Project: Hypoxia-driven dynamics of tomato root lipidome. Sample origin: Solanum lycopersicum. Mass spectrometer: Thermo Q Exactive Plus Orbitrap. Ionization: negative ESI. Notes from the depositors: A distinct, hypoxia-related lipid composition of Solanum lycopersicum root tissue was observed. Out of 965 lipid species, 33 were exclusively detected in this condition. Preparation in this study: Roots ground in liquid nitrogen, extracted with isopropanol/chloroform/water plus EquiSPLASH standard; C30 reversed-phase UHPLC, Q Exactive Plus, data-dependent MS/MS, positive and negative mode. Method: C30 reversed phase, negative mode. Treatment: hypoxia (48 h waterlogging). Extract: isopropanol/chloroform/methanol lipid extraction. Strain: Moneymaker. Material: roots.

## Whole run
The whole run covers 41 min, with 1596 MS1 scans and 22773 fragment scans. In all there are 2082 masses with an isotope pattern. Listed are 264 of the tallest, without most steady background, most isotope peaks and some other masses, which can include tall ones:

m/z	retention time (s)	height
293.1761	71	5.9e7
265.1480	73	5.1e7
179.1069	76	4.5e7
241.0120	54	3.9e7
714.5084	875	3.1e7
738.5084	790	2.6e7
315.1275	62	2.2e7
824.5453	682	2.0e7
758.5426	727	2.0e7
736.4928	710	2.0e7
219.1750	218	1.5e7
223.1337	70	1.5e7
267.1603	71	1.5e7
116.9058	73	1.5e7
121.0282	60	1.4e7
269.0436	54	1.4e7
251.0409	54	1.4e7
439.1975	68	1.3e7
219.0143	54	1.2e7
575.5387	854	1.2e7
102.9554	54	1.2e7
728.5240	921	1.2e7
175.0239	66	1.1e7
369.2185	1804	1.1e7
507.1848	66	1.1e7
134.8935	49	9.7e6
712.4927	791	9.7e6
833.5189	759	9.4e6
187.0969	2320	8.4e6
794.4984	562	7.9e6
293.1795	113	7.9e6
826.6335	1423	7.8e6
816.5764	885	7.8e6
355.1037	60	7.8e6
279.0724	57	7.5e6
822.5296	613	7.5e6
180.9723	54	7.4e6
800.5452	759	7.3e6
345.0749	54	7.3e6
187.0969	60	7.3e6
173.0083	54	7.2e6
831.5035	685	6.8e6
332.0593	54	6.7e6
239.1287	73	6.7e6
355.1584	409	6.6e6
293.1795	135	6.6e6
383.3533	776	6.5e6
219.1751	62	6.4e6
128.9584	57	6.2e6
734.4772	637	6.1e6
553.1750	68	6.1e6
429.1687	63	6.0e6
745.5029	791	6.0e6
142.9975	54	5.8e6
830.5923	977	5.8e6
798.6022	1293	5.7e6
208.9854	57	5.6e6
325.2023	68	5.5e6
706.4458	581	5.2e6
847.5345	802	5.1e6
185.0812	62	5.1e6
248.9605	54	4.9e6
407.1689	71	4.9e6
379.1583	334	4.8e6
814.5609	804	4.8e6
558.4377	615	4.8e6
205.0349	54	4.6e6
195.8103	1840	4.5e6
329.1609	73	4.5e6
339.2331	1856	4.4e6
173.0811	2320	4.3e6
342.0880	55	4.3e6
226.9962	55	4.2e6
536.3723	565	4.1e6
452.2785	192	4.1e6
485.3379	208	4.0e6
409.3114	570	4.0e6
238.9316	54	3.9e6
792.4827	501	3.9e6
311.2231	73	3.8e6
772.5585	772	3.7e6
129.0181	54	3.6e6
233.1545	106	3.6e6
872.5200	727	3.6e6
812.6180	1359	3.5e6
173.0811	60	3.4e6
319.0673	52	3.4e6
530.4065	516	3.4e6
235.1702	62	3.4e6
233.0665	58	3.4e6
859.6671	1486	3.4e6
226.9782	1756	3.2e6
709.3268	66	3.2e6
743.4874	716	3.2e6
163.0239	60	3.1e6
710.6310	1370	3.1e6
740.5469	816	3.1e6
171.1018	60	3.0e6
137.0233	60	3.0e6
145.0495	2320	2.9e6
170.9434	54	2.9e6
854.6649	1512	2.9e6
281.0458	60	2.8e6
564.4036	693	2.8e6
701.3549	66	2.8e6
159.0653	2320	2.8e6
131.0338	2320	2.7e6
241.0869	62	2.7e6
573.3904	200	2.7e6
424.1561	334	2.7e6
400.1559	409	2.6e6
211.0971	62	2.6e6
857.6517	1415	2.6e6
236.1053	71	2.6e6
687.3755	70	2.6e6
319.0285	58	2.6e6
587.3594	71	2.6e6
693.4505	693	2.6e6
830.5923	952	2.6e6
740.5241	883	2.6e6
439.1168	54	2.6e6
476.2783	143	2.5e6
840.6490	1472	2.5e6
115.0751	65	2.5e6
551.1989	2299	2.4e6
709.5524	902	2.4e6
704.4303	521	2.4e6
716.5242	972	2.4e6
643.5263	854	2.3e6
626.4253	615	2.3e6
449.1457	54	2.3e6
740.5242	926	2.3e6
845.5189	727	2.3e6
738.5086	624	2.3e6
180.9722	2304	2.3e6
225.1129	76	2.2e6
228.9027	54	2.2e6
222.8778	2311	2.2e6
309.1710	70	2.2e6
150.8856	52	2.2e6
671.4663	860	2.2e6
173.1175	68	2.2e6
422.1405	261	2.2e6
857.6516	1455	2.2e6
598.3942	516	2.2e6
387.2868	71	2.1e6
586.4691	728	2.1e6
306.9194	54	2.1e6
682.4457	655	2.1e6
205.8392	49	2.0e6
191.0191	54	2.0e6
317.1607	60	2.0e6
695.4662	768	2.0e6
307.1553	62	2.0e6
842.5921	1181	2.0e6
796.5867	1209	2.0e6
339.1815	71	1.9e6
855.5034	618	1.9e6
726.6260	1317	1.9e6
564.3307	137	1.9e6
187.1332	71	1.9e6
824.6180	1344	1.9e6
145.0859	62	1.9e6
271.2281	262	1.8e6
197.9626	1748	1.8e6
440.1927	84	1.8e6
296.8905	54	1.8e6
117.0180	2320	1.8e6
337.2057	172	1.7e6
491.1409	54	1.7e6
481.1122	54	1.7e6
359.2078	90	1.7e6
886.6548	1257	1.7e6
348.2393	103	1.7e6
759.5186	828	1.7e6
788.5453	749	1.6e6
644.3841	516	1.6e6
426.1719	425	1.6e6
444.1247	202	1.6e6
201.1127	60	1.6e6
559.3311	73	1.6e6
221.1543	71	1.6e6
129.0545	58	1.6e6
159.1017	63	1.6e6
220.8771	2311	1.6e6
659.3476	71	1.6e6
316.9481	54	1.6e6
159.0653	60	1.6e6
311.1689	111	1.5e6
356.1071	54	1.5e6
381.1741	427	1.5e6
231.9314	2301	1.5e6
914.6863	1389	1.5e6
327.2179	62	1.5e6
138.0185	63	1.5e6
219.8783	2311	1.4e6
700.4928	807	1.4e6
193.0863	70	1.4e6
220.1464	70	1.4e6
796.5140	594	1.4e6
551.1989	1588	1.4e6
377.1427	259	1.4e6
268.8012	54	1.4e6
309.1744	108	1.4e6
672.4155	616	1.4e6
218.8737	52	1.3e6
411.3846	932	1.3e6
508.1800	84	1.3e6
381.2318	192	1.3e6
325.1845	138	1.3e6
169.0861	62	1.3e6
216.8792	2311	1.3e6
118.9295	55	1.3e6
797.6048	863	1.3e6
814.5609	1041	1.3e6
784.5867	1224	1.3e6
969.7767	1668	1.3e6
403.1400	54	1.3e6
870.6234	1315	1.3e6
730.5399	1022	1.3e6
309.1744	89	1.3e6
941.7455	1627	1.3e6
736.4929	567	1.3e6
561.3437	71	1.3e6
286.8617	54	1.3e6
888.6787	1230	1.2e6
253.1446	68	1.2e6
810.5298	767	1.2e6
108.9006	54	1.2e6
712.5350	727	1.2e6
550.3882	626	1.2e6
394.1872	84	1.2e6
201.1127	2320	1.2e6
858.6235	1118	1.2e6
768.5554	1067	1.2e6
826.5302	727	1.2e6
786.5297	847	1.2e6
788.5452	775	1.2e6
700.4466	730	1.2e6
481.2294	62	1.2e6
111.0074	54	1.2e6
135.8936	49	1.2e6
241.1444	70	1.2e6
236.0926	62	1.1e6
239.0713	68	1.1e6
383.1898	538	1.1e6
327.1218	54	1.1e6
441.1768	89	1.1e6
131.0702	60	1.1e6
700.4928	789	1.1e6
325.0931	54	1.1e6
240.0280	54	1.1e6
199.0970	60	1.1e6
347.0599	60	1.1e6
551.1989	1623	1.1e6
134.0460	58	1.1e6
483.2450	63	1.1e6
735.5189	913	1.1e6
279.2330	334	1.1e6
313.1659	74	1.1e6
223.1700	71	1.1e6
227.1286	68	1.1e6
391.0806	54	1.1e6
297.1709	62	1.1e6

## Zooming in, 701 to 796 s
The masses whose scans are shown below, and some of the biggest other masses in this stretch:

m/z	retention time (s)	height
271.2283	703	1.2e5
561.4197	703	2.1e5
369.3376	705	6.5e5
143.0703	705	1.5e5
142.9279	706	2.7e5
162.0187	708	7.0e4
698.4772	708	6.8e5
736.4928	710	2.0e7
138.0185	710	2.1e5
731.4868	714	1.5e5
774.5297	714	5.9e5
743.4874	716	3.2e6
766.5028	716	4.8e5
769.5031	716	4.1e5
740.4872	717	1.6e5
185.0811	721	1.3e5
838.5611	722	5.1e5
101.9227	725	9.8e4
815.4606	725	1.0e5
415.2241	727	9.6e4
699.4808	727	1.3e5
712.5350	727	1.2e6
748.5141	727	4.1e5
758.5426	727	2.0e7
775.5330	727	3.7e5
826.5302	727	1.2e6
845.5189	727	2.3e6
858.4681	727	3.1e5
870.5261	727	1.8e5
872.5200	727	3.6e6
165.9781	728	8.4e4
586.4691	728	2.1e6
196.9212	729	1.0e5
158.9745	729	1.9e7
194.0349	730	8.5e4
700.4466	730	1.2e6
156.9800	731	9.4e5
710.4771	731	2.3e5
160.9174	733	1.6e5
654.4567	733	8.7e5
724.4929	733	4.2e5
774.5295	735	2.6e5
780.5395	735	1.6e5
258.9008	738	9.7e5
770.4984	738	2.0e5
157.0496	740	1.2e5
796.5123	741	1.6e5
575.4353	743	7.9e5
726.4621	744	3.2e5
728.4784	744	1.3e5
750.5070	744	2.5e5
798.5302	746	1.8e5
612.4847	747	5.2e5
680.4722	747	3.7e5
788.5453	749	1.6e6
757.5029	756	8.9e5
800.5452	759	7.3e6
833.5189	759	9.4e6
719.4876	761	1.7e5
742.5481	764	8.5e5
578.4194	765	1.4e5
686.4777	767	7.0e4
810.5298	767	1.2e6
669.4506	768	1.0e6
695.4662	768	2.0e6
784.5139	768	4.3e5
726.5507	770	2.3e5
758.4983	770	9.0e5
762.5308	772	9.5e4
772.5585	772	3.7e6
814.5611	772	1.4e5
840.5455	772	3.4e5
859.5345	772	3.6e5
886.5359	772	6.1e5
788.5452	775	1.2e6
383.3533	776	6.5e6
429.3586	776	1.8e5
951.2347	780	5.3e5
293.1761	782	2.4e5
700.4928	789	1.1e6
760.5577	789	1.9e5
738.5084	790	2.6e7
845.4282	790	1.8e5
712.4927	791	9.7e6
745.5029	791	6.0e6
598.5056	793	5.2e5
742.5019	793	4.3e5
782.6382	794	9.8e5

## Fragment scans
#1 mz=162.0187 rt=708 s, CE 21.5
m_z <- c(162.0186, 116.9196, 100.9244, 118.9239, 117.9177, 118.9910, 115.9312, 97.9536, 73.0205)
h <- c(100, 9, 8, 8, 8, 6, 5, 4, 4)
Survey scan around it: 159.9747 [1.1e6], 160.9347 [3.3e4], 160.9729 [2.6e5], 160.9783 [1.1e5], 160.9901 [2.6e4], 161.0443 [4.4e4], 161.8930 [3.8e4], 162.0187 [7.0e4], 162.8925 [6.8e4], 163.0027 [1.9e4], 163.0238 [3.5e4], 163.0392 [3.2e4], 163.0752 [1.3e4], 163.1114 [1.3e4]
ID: Likely inorganic or metal-containing ion. Estimated probability 0.80.

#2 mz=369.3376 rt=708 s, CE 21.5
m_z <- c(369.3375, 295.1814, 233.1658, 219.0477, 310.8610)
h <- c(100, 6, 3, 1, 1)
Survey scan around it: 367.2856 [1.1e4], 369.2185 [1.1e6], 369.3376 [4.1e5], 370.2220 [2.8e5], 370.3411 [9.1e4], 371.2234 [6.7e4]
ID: Composition C23H45O3-; not identified further. A better scan would help confirm this. The spectrum may be mixed.

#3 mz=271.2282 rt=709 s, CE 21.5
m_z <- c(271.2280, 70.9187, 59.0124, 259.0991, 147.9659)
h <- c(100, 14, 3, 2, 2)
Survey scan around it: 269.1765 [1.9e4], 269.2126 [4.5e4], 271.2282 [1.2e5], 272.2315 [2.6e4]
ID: Ion formula probably C16H31O3-. A better scan would help confirm this.

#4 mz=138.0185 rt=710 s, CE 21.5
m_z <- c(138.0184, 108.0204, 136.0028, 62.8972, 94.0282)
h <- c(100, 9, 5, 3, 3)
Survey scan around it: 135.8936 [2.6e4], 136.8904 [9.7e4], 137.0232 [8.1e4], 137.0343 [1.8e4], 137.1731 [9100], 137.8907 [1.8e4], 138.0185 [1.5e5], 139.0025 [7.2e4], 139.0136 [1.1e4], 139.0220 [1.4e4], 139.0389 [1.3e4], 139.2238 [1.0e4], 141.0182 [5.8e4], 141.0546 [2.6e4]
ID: Likely inorganic or metal-containing ion. A better scan would help confirm this. Estimated probability 0.78.

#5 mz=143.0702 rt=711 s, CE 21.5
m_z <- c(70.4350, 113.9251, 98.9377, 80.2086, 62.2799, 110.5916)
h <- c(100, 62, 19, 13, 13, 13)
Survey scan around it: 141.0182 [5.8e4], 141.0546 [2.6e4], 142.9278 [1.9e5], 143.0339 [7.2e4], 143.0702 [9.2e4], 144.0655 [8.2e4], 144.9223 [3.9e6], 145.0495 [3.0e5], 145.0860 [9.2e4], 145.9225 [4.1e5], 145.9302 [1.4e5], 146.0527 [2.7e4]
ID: Likely inorganic or metal-containing ion. Estimated probability 0.80. The spectrum may be mixed.

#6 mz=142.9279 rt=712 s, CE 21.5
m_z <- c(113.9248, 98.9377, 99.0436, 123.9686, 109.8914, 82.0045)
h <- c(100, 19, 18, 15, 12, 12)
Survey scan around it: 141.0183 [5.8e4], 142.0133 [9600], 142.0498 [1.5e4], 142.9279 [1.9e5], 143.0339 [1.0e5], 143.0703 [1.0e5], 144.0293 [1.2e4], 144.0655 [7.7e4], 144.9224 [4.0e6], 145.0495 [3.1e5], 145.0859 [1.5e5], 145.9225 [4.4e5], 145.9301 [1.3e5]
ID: Likely inorganic or metal-containing ion. Estimated probability 0.80. The spectrum may be mixed.

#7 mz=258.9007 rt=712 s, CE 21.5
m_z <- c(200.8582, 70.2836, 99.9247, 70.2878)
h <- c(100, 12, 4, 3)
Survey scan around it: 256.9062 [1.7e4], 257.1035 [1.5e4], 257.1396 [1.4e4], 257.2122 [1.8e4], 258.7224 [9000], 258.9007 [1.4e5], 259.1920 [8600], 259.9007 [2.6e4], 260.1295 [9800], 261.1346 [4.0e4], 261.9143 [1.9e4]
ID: Likely inorganic or metal-containing ion. A better scan would help confirm this. Estimated probability 0.78.

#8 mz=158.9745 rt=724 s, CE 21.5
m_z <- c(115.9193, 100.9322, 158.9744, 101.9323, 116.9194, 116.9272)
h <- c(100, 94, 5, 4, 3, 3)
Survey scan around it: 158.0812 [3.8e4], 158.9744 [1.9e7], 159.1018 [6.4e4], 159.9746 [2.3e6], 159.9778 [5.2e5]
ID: Likely inorganic or metal-containing ion. Estimated probability 0.80.

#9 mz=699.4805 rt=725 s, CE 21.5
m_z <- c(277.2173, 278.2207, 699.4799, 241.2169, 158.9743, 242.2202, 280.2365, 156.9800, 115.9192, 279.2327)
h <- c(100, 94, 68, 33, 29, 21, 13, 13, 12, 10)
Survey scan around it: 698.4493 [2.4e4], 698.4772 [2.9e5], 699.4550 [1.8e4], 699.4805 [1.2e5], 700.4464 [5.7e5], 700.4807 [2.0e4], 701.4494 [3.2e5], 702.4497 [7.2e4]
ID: Composition C38H69NO8P-; not identified further. The selected precursor is its M+1 isotope peak.

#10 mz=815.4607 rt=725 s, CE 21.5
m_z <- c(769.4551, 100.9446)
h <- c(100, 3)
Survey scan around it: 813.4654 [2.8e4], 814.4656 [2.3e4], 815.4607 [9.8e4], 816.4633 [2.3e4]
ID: Ion formula probably C45H67O13-. A better scan would help confirm this. Estimated probability 0.83.

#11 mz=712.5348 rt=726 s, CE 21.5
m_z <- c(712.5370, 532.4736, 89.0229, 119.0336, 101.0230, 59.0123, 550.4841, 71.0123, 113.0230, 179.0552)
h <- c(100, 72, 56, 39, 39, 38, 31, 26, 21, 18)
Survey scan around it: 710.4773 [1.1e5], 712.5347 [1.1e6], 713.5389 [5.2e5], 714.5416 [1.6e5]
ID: Composition C40H74NO9-; not identified further.

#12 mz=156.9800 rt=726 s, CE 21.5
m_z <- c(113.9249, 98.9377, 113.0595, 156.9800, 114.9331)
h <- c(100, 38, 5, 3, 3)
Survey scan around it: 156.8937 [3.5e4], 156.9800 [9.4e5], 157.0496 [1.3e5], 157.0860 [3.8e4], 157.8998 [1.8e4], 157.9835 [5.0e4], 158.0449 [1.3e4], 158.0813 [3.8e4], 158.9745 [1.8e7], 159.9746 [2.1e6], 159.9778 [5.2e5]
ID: Likely inorganic or metal-containing ion. Estimated probability 0.80.

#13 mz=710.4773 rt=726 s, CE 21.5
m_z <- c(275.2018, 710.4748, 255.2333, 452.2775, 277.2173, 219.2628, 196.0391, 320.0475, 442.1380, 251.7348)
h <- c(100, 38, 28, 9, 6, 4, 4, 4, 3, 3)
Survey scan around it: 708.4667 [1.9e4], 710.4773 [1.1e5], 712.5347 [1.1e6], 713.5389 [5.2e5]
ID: phosphatidylethanolamine; PE 16:0_18:4; C39H70NO8P; [M-H]-.

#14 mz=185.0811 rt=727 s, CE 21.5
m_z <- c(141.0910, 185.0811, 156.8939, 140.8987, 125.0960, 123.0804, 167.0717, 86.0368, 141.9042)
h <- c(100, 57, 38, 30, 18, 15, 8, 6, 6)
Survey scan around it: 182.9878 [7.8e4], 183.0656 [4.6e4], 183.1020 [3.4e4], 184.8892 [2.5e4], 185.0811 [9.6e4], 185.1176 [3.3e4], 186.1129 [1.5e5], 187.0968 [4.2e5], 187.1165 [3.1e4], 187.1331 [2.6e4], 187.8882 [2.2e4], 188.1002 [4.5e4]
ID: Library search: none. No confident formula. Mass differences fit CO2 to 141.0910.

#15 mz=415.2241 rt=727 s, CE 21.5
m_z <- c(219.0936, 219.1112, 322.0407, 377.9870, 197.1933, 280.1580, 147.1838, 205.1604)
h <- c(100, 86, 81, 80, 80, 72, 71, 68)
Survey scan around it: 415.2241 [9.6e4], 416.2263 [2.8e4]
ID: Fragments: 219.0936 C15H11N2-, 205.1604 C14H21O-. Ion formula probably C23H31N2O5-. Estimated probability 0.74.

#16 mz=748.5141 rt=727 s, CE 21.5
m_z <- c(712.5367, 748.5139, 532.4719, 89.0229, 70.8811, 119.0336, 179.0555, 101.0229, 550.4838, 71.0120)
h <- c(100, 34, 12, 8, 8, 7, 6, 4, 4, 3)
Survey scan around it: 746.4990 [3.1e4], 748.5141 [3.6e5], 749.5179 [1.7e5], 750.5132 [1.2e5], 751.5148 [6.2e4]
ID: Appears at about the same time as scan 11, and together they fit one molecule, C40H75NO9, as [M-H]- there and [M+Cl]- here. Likely the lipid HexCer 34:2;O3 (C40H75NO9, [M+Cl]-). A better scan would help confirm this. Estimated probability 0.82.

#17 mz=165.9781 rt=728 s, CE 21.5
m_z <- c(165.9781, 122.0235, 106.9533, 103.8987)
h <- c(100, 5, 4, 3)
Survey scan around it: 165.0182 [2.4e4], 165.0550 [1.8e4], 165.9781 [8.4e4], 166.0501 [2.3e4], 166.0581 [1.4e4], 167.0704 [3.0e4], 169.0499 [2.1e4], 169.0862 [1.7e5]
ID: Likely inorganic or metal-containing ion. A better scan would help confirm this. Estimated probability 0.78.

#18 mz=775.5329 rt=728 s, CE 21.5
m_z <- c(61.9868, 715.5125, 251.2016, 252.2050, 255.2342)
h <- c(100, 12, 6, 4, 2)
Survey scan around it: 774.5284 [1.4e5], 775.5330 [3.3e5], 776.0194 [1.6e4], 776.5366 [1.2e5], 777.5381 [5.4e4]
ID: Elutes with scan 16, and the two masses fit one molecule, C40H75NO9, as [M+Cl]- there and [M+NO3]- here. Without that clue: Composition C41H77NO10P-; not identified further. The selected precursor is its M+1 isotope peak.

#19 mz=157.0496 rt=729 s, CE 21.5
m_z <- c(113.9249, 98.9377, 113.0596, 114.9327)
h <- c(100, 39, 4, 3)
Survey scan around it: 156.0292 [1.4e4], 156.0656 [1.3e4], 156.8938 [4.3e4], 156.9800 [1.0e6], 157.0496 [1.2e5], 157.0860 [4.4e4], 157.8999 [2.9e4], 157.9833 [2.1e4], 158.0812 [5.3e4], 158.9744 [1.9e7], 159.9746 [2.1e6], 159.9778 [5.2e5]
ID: Likely inorganic or metal-containing ion. Estimated probability 0.80. The spectrum may be mixed.

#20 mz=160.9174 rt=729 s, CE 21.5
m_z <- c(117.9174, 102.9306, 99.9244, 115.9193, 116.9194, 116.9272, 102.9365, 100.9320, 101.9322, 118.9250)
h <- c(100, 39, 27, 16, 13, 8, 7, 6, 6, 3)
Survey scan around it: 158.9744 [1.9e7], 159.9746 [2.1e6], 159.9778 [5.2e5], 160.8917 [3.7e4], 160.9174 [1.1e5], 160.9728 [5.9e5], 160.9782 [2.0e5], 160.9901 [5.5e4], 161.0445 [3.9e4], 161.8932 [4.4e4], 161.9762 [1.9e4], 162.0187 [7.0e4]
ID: Likely inorganic or metal-containing ion. Estimated probability 0.80. The spectrum may be mixed.

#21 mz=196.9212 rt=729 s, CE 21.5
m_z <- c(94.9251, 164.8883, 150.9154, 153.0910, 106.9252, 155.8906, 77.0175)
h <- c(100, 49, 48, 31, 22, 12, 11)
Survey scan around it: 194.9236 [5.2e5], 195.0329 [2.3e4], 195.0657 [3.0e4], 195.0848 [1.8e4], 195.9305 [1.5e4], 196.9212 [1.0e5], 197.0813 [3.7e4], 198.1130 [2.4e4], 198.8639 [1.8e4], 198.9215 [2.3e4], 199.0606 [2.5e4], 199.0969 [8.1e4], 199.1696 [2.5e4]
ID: Likely inorganic or metal-containing ion. Estimated probability 0.80.

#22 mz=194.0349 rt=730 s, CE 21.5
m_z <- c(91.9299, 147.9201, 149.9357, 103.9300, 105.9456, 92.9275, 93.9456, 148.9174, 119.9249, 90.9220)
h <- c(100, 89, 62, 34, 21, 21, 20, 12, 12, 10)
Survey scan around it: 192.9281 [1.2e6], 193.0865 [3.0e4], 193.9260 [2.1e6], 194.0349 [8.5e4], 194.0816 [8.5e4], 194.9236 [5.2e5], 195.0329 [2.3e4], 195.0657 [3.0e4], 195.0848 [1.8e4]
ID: Likely inorganic or metal-containing ion. Estimated probability 0.80. The spectrum may be mixed.

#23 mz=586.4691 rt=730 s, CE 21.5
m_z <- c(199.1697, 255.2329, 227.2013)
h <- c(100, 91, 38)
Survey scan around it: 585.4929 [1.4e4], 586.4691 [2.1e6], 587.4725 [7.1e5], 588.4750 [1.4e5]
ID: Assigned ions: 255.2329 C16H31O2-, 227.2013 C14H27O2-, 199.1697 C12H23O2-. Ion formula probably C33H64NO7-. Estimated probability 0.78.

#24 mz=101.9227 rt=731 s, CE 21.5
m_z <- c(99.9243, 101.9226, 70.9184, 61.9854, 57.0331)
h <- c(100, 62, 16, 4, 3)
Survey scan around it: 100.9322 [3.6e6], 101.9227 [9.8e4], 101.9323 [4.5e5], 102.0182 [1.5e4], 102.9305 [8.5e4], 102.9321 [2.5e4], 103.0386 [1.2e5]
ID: Likely inorganic or metal-containing ion. Estimated probability 0.65. The spectrum may be mixed.

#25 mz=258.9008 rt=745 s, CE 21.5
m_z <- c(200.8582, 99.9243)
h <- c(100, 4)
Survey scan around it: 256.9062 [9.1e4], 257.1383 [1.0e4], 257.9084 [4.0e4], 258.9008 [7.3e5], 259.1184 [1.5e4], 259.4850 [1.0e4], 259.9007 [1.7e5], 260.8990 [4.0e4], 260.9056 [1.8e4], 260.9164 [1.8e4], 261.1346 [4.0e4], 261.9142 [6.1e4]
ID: Likely inorganic or metal-containing ion. A better scan would help confirm this. Estimated probability 0.78.

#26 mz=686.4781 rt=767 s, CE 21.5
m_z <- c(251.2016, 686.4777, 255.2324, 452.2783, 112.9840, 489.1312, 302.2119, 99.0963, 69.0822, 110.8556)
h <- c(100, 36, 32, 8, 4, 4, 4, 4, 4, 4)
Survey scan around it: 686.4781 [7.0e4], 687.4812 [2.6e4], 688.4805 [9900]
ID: C37H69NO8P-; most likely C37H70NO8P as [M-H]-. No structure assigned. Estimated probability 0.98. Class: Glycerophospholipids.

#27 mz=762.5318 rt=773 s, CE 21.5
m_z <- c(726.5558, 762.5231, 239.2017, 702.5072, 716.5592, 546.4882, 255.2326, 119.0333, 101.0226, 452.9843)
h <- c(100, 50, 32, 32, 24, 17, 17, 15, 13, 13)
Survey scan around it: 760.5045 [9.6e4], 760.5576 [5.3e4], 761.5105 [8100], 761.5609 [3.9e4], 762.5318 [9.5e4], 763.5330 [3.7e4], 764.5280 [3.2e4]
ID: The fragments point to phosphatidylcholine: PC 15:1_16:0, C39H76NO8P, [M+HCOO]-.

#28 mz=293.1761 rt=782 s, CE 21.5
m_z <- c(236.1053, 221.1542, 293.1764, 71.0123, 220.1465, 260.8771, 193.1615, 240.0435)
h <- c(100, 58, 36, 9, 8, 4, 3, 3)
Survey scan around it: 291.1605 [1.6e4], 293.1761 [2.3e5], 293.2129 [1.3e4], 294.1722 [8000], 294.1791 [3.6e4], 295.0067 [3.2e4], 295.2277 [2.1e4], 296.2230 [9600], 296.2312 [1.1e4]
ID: Composition C17H25O4-; not identified further. Estimated probability 1.00.

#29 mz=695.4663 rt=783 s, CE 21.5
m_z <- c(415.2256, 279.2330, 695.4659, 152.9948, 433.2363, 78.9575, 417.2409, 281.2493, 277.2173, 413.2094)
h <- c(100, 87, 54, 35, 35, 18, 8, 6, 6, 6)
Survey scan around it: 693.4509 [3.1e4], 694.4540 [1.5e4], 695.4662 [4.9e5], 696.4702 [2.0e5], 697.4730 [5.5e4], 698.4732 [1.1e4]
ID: phosphatidic acid; PA 18:2_18:2; C39H69O8P; [M-H]-.

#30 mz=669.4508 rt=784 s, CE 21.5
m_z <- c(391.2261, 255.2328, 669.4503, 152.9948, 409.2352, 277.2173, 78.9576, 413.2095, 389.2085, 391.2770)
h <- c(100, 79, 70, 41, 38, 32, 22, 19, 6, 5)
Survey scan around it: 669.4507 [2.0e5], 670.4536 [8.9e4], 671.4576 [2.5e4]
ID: Assigned ions: 409.2352 C19H38O7P-, 391.2261 C19H36O6P-, 277.2173 C18H29O2-, 255.2328 C16H31O2-. Level 3: PA 16:0_18:3 | C37H67O8P | [M-H]-.

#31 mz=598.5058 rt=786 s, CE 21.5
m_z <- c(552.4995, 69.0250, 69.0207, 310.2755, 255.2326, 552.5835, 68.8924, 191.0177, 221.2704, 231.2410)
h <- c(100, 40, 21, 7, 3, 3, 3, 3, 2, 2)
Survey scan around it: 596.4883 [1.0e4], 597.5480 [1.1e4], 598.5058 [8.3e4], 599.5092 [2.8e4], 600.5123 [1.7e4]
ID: Composition C35H68NO6-; not identified further. Estimated probability 1.00.

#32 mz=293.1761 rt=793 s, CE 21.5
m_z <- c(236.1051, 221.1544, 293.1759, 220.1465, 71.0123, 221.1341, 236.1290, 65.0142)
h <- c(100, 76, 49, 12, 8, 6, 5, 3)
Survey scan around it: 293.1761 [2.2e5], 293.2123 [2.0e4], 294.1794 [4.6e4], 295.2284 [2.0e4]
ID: Assigned product ions: 221.1544 C14H21O2-, 221.1341 C17H17-. C17H25O4-; most likely C17H26O4 as [M-H]-. No structure assigned. Estimated probability 0.99.
Ranked candidates for C17H26O4 [M-H]-: 37% CC(C)(C)C1=CC(O)(CCC(=O)O)C=C(C(C)(C)C)C1=O; 4% CCOC(=O)C1=CC(O)(C(C)(C)C)C(=O)C(C(C)(C)C)=C1; 4% (3,5-ditert-butyl-4-hydroxyphenyl) 3-hydroxypropanoate, CC(C)(C)c1cc(OC(=O)CCO)cc(C(C)(C)C)c1O; 55% not listed

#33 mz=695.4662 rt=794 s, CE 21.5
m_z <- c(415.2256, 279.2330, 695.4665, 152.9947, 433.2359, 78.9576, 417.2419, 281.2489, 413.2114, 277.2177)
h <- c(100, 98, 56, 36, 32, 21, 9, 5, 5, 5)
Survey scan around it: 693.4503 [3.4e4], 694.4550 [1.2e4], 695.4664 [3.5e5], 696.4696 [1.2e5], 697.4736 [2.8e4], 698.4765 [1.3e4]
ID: The fragments point to phosphatidic acid: PA 18:2_18:2, C39H69O8P, [M-H]-.

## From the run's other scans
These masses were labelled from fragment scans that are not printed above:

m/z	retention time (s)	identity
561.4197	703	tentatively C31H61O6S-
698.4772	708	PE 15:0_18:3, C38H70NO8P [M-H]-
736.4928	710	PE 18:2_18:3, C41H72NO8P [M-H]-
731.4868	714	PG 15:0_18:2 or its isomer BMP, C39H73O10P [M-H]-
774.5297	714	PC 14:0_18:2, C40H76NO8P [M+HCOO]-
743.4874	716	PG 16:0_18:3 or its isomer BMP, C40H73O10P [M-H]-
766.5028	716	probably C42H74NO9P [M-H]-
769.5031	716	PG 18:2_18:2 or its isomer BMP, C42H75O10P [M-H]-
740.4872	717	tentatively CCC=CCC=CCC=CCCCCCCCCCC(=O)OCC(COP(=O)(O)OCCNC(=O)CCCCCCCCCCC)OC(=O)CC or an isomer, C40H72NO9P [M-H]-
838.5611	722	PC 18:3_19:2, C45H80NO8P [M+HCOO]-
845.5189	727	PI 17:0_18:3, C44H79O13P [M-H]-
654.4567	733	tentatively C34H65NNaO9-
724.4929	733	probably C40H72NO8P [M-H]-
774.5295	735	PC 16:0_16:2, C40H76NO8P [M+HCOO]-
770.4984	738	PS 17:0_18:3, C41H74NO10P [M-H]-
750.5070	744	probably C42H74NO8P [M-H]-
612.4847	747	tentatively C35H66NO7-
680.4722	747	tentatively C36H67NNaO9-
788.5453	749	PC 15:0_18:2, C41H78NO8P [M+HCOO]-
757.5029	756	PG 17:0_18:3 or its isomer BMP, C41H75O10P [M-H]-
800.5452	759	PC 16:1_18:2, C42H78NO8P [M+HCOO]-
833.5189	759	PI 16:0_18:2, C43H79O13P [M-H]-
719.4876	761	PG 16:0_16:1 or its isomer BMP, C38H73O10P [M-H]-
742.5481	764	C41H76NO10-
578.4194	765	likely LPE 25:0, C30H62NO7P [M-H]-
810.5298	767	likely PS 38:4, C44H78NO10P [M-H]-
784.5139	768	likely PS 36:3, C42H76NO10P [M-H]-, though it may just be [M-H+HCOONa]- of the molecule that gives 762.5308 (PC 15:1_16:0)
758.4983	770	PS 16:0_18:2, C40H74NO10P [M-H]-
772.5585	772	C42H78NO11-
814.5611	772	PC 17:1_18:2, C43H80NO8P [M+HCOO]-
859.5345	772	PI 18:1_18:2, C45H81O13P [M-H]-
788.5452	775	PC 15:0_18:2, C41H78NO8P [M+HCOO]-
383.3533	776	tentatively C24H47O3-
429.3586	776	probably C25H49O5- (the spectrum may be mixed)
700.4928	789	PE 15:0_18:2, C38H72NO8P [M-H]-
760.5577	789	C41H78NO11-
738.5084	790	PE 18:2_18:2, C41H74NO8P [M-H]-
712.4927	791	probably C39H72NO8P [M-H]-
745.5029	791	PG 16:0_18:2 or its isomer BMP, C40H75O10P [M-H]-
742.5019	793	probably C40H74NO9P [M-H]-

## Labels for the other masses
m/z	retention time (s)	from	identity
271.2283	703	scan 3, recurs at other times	tentatively C16H31O3- (perhaps background, or a peak's tail)
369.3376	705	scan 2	probably C23H45O3- (the spectrum may be mixed)
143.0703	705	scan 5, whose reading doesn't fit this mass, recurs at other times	unlabelled (perhaps background, or a peak's tail)
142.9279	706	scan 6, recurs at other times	probably an inorganic or metal-containing ion (perhaps background, or a peak's tail)
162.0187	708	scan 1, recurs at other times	probably an inorganic or metal-containing ion (perhaps background, or a peak's tail)
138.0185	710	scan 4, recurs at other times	probably an inorganic or metal-containing ion (perhaps background, or a peak's tail)
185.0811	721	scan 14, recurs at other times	unlabelled (perhaps background, or a peak's tail)
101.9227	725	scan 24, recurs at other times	probably an inorganic or metal-containing ion (perhaps background, or a peak's tail)
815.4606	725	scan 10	tentatively C45H67O13-
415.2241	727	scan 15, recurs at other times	tentatively C23H31N2O5- (perhaps background, or a peak's tail)
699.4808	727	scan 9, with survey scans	probably an isotope peak of 698.4773
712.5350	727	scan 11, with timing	probably [M-H]- of the molecule that gives 748.5141 (likely HexCer 34:2;O3)
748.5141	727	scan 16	likely HexCer 34:2;O3, C40H75NO9 [M+Cl]-
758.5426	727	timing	probably [M+HCOO]- of the molecule that gives 748.5141 (likely HexCer 34:2;O3)
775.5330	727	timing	probably [M+NO3]- of the molecule that gives 748.5141 (likely HexCer 34:2;O3)
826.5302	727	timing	probably [M+CF3COO]- of the molecule that gives 748.5141 (likely HexCer 34:2;O3)
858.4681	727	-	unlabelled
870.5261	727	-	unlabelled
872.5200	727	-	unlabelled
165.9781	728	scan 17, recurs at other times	probably an inorganic or metal-containing ion (perhaps background, or a peak's tail)
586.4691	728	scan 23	tentatively C33H64NO7-
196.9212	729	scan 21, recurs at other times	probably an inorganic or metal-containing ion (perhaps background, or a peak's tail)
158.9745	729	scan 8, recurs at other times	probably an inorganic or metal-containing ion (perhaps background, or a peak's tail)
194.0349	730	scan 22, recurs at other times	probably an inorganic or metal-containing ion (perhaps background, or a peak's tail)
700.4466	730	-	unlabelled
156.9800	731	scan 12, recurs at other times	probably an inorganic or metal-containing ion (perhaps background, or a peak's tail)
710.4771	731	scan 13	PE 16:0_18:4, C39H70NO8P [M-H]-
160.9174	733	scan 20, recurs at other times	probably an inorganic or metal-containing ion (perhaps background, or a peak's tail)
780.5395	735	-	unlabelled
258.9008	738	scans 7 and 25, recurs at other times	probably an inorganic or metal-containing ion (perhaps background, or a peak's tail)
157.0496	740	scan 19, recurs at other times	probably an inorganic or metal-containing ion (perhaps background, or a peak's tail)
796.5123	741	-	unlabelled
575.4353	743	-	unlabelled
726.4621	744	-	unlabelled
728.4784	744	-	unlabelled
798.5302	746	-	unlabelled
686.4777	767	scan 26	probably C37H70NO8P [M-H]-
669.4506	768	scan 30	PA 16:0_18:3, C37H67O8P [M-H]-
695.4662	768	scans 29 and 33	PA 18:2_18:2, C39H69O8P [M-H]-
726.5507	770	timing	probably [M-H]- of the molecule that gives 772.5585 (C41H77NO9)
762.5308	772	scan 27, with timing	PC 15:1_16:0, C39H76NO8P [M+HCOO]-, though it may just be [M+Cl]- of the molecule that gives 772.5585 (C41H77NO9)
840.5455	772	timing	probably [M+HCOO+HCOONa]- of the molecule that gives 772.5585 (C41H77NO9)
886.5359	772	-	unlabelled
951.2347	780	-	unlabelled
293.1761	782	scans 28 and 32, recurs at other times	probably C17H26O4 [M-H]- (perhaps background, or a peak's tail)
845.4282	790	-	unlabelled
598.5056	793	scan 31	C35H68NO6-
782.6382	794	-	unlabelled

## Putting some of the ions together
- At 727 s, 5 masses probably come from one molecule, likely HexCer 34:2;O3 (C40H75NO9): 748.5141 [M+Cl]-, 712.5350 [M-H]-, 758.5426 [M+HCOO]-, 775.5330 [M+NO3]- and 826.5302 [M+CF3COO]-.
- At 772 s, 3 masses probably come from one molecule, C41H77NO9: 772.5585 [M+HCOO]-, 726.5507 [M-H]- and 840.5455 [M+HCOO+HCOONa]-.